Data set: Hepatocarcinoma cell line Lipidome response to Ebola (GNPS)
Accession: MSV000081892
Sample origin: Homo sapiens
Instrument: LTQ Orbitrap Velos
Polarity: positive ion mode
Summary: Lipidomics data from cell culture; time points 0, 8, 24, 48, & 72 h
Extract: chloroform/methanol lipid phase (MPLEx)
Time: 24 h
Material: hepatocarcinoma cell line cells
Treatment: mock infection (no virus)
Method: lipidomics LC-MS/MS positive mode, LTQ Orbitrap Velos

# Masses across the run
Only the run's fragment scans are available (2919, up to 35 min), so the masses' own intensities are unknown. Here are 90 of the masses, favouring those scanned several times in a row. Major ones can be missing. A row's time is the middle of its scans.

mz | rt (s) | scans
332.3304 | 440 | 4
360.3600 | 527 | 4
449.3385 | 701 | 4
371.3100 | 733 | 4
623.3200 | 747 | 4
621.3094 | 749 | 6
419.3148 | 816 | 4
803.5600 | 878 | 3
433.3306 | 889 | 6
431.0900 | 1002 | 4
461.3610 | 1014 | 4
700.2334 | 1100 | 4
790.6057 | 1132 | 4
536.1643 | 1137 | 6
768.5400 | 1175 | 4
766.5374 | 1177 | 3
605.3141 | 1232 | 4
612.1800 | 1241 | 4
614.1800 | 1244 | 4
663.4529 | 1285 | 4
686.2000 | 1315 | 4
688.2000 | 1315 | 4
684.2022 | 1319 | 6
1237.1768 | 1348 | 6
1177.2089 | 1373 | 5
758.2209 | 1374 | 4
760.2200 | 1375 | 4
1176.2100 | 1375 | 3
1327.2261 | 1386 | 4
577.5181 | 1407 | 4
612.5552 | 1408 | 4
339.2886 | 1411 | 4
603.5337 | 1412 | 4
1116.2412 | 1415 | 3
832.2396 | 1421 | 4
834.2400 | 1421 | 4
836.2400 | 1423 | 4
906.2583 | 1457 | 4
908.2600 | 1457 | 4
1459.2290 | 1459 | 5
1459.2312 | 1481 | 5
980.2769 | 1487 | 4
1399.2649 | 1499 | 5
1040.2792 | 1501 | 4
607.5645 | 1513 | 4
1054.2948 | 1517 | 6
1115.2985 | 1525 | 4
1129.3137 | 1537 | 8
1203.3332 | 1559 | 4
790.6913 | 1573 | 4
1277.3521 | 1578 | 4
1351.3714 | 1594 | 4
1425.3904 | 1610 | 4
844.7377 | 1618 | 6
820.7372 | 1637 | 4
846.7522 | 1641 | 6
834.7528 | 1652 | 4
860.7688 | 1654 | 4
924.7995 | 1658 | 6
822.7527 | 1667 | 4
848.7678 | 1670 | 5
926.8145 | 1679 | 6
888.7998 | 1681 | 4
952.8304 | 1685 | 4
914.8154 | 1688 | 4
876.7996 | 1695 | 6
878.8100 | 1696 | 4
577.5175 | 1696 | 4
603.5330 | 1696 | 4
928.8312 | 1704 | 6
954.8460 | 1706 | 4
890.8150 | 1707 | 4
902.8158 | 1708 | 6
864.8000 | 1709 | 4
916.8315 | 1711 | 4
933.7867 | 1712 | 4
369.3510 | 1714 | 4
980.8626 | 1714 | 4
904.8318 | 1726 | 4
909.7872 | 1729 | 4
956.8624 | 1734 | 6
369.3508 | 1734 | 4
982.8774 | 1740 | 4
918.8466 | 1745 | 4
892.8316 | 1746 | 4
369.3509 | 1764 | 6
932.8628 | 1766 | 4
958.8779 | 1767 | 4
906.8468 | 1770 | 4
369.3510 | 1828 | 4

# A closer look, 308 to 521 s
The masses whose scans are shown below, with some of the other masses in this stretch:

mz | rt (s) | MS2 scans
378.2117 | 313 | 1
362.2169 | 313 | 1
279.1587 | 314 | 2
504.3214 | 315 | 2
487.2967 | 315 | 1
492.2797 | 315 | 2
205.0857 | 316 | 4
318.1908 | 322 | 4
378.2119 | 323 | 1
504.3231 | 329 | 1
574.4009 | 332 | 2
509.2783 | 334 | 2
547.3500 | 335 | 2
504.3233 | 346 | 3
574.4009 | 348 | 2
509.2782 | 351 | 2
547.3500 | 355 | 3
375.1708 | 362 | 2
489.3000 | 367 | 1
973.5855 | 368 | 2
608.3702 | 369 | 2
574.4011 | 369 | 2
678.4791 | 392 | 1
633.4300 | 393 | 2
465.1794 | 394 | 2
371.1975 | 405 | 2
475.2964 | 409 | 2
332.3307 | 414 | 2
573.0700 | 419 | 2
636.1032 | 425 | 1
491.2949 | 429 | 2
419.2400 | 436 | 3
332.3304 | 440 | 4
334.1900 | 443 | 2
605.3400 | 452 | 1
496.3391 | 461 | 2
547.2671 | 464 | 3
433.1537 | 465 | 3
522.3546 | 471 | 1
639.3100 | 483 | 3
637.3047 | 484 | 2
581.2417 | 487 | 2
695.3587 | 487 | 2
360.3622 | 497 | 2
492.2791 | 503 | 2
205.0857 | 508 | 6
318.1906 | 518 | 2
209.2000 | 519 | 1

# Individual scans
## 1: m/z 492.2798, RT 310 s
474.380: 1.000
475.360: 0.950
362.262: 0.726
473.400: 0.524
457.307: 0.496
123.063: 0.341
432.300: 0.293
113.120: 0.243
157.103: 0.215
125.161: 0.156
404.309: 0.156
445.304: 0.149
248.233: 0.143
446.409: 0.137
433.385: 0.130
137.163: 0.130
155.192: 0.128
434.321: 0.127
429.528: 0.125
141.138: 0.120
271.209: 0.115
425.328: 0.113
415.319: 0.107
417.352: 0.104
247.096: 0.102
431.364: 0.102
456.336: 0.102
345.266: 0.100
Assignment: Composition C23H42NO10+; not identified further. A better scan would help confirm this. Much of the strong signal is not assigned to this ion.

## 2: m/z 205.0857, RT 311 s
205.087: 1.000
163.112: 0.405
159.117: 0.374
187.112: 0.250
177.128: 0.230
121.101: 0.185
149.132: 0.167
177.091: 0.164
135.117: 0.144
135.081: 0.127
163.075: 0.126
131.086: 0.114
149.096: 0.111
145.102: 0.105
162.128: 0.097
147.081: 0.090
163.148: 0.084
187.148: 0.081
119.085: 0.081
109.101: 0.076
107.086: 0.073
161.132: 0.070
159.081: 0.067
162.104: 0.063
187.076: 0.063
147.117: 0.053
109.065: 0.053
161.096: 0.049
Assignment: Ion formula probably C12H13O3+. A better scan would help confirm this.

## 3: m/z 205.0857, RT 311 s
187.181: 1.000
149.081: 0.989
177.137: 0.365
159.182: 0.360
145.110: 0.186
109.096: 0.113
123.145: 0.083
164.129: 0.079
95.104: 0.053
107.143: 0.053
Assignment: Ion formula probably C12H13O3+. A better scan would help confirm this. Much of the strong signal is not assigned to this ion.

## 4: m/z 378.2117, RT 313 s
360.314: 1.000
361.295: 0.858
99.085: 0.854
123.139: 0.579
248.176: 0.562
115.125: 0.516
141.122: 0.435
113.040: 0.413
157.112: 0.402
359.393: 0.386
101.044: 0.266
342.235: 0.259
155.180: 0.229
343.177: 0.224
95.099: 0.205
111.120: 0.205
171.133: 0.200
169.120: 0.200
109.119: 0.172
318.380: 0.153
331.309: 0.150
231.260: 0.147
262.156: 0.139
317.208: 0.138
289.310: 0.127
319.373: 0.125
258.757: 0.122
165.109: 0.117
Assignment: Ion formula probably C17H32NO8+. Much of the strong signal is not assigned to this ion.

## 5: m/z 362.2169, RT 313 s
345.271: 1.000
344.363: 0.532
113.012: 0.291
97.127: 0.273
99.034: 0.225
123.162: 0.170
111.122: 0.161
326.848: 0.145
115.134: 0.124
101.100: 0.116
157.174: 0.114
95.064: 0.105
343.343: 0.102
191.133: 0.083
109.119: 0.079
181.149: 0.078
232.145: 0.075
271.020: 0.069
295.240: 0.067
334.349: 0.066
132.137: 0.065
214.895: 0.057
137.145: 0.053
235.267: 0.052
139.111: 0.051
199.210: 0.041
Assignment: Composition C17H32NO7+; not identified further. A better scan would help confirm this. Much of the strong signal is not assigned to this ion.

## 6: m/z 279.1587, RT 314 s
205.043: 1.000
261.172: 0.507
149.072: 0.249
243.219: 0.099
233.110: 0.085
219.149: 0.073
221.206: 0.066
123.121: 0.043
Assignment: Composition C16H23O4+; not identified further. A better scan would help confirm this. Much of the strong signal is not assigned to this ion.

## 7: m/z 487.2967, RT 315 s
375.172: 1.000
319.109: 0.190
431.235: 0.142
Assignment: [M+H]+ of C29H43O4P; best candidate, uncertain: CC(C)(C)c1cc2c(c(C(C)(C)C)c1)OP(=O)(O)Oc1c(cc(C(C)(C)C)cc1C(C)(C)C)C2. Class: Organic phosphoric acids and derivatives.
Peak assignments:
- 319.109 C17H20O4P+
- 375.172 C21H28O4P+
- 431.235 C25H36O4P+ (loss of C4H8)
Ranked candidates for C29H43O4P [M+H]+:
- CC(C)(C)c1cc2c(c(C(C)(C)C)c1)OP(=O)(O)Oc1c(cc(C(C)(C)C)cc1C(C)(C)C)C2 0.54
- CC(C)(C)c1ccc2c(C(C)(C)C)c1Cc1c(C(C)(C)C)ccc(c1C(C)(C)C)OP(=O)(O)O2 0.04
- COP1(=O)Oc2c(cc(C(C)(C)C)cc2C(C)(C)C)-c2cc(C(C)(C)C)cc(C(C)(C)C)c2O1 0.04
- CC(C)(C)c1cc2c(c(C(C)(C)C)c1)Cc1c(cc(C(C)(C)C)cc1C(C)(C)C)OP(=O)(O)O2 0.04
- none of these 0.34

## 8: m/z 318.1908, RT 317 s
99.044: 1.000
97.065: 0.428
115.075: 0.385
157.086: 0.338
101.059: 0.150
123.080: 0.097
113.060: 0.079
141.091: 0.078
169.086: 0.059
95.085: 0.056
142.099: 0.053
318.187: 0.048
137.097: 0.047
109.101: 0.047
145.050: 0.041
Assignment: C15H28NO6+; most likely C15H24O6 as [M+NH4]+. No structure assigned.
Peak assignments:
- 95.085 C7H11+
- 97.065 C6H9O+
- 99.044 C5H7O2+
- 101.059 C5H9O2+
- 109.101 C8H13+
- 113.060 C6H9O2+
- 115.075 C6H11O2+
- 123.080 C8H11O+
- 137.097 C9H13O+
- 141.091 C8H13O2+
- 145.050 C6H9O4+
- 157.086 C8H13O3+
- 169.086 C9H13O3+
Ranked candidates for C15H24O6 [M+NH4]+:
- CC=COC1C(C2COC(C)(C)O2)OC2OC(C)(C)OC21 0.11
- none of these 0.89

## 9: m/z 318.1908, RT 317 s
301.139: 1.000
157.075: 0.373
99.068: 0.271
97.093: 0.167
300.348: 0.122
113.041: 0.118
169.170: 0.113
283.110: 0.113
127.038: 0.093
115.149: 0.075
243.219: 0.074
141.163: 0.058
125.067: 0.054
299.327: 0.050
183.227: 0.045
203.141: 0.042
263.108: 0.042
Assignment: Composition C15H28NO6+; not identified further. A better scan would help confirm this. Much of the strong signal is not assigned to this ion.

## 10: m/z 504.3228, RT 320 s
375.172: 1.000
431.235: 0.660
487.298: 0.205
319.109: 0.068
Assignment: Ion formula probably C29H47NO4P+.
Peak assignments:
- 319.109 C17H20O4P+
- 375.172 C21H28O4P+
- 431.235 C25H36O4P+ (loss of C4H11N)
- 487.298 C29H44O4P+ (loss of NH3)
Ranked candidates for C29H43O4P [M+NH4]+:
- CC(C)(C)c1cc2c(c(C(C)(C)C)c1)OP(=O)(O)Oc1c(cc(C(C)(C)C)cc1C(C)(C)C)C2 0.47
- none of these 0.53

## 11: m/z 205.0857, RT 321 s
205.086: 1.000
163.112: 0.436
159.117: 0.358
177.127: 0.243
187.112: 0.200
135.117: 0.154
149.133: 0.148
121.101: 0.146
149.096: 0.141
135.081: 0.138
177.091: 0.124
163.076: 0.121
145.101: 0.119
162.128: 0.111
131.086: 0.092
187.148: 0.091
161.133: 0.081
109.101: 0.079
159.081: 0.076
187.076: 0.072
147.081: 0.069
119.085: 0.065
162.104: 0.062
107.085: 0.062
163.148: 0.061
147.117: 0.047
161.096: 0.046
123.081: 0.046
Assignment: Ion formula probably C12H13O3+. Possibly formed in the source.

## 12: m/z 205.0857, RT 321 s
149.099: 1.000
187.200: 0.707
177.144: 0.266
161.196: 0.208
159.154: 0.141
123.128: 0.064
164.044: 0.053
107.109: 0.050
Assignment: Ion formula probably C12H13O3+. Possibly formed in the source. Much of the strong signal is not assigned to this ion.

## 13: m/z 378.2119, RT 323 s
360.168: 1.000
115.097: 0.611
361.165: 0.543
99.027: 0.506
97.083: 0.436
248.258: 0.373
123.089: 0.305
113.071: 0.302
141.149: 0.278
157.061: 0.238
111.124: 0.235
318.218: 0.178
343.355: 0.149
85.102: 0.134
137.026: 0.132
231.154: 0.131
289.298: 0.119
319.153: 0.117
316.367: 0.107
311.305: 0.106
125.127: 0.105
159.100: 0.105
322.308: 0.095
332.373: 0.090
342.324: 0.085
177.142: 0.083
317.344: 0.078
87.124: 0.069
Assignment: Low-mass fragments fit 157.061 C6H9N2O3+, 113.071 C5H9N2O+. Formula: undetermined. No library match.

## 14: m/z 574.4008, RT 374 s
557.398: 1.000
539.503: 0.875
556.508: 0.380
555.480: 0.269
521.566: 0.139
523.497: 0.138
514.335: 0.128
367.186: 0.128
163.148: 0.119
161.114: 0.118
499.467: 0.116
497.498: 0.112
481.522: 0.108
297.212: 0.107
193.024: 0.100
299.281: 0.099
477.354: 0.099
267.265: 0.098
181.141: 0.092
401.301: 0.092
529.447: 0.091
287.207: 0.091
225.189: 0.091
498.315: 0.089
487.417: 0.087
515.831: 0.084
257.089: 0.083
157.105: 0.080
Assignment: Low-mass fragments fit 163.148 C12H19+. Formula: undetermined. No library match.

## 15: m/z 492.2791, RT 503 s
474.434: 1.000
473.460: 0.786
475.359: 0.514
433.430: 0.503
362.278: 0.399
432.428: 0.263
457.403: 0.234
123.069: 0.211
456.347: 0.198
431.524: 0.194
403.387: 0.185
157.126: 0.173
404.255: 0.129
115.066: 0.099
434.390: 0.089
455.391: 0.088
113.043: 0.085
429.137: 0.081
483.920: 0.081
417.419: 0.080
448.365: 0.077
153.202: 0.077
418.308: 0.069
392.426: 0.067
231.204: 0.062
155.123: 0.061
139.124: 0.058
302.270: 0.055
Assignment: Composition C23H42NO10+; not identified further. A better scan would help confirm this. Much of the strong signal is not assigned to this ion.

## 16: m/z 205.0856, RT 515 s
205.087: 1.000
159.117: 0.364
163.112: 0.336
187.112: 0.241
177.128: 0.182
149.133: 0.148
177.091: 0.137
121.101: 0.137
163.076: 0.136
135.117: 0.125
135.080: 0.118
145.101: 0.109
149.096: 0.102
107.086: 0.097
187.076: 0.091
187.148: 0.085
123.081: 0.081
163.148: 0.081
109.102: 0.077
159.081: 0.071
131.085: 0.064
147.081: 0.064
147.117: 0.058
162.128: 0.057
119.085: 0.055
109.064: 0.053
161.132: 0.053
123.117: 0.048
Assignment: Ion formula probably C12H13O3+. A better scan would help confirm this.

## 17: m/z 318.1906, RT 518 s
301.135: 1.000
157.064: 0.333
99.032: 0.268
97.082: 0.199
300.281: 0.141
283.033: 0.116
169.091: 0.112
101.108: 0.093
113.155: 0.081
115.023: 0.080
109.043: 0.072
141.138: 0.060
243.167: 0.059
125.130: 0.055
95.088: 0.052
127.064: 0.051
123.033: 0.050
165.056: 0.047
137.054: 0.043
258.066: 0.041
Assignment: Composition C15H28NO6+; not identified further. A better scan would help confirm this. Much of the strong signal is not assigned to this ion.

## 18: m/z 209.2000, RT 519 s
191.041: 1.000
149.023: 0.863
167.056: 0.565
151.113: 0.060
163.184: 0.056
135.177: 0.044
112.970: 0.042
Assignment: Formula: undetermined. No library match.

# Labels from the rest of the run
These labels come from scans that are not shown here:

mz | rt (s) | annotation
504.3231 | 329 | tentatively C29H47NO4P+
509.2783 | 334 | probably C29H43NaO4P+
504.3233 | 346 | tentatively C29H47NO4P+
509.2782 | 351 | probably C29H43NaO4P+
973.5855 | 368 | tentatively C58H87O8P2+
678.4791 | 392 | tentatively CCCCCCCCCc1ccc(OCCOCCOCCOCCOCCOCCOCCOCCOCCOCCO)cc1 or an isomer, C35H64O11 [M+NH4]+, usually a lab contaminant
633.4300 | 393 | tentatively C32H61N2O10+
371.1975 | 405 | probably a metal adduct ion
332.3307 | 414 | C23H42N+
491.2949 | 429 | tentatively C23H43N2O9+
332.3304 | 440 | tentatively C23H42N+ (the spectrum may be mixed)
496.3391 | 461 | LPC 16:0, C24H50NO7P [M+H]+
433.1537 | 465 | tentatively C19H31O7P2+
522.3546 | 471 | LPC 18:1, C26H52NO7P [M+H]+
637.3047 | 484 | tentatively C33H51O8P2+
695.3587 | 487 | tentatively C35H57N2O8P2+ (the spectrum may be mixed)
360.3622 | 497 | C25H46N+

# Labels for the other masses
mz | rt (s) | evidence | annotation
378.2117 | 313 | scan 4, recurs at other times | tentatively C17H32NO8+ (the spectrum may be mixed) (perhaps background, or a peak's tail)
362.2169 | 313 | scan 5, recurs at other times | probably C17H32NO7+ (the spectrum may be mixed) (perhaps background, or a peak's tail)
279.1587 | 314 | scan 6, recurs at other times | probably C16H23O4+ (the spectrum may be mixed) (perhaps background, or a peak's tail)
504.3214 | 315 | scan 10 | tentatively C29H47NO4P+
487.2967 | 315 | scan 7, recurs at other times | tentatively CC(C)(C)c1cc2c(c(C(C)(C)C)c1)OP(=O)(O)Oc1c(cc(C(C)(C)C)cc1C(C)(C)C)C2, C29H43O4P [M+H]+, usually a lab contaminant (perhaps background, or a peak's tail)
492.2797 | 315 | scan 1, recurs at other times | probably C23H42NO10+ (the spectrum may be mixed) (perhaps background, or a peak's tail)
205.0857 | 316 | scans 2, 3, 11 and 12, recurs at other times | tentatively C12H13O3+ (perhaps background, or a peak's tail)
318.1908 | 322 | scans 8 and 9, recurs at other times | probably C15H24O6 [M+NH4]+ (perhaps background, or a peak's tail)
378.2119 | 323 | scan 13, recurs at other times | not assigned (perhaps background, or a peak's tail)
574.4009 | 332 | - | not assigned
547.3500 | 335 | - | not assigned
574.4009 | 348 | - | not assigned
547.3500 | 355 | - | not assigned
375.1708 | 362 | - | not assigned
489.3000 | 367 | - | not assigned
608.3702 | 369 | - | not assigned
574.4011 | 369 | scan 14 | not assigned
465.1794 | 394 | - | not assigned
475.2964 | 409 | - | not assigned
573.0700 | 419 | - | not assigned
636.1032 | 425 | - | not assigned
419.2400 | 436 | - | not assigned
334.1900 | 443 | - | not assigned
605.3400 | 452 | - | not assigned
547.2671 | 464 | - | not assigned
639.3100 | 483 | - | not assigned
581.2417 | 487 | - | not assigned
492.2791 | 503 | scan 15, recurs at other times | probably C23H42NO10+ (the spectrum may be mixed) (perhaps background, or a peak's tail)
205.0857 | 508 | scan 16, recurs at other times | tentatively C12H13O3+ (perhaps background, or a peak's tail)
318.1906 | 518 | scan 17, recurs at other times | probably C15H28NO6+ (the spectrum may be mixed) (perhaps background, or a peak's tail)
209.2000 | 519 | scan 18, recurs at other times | not assigned (perhaps background, or a peak's tail)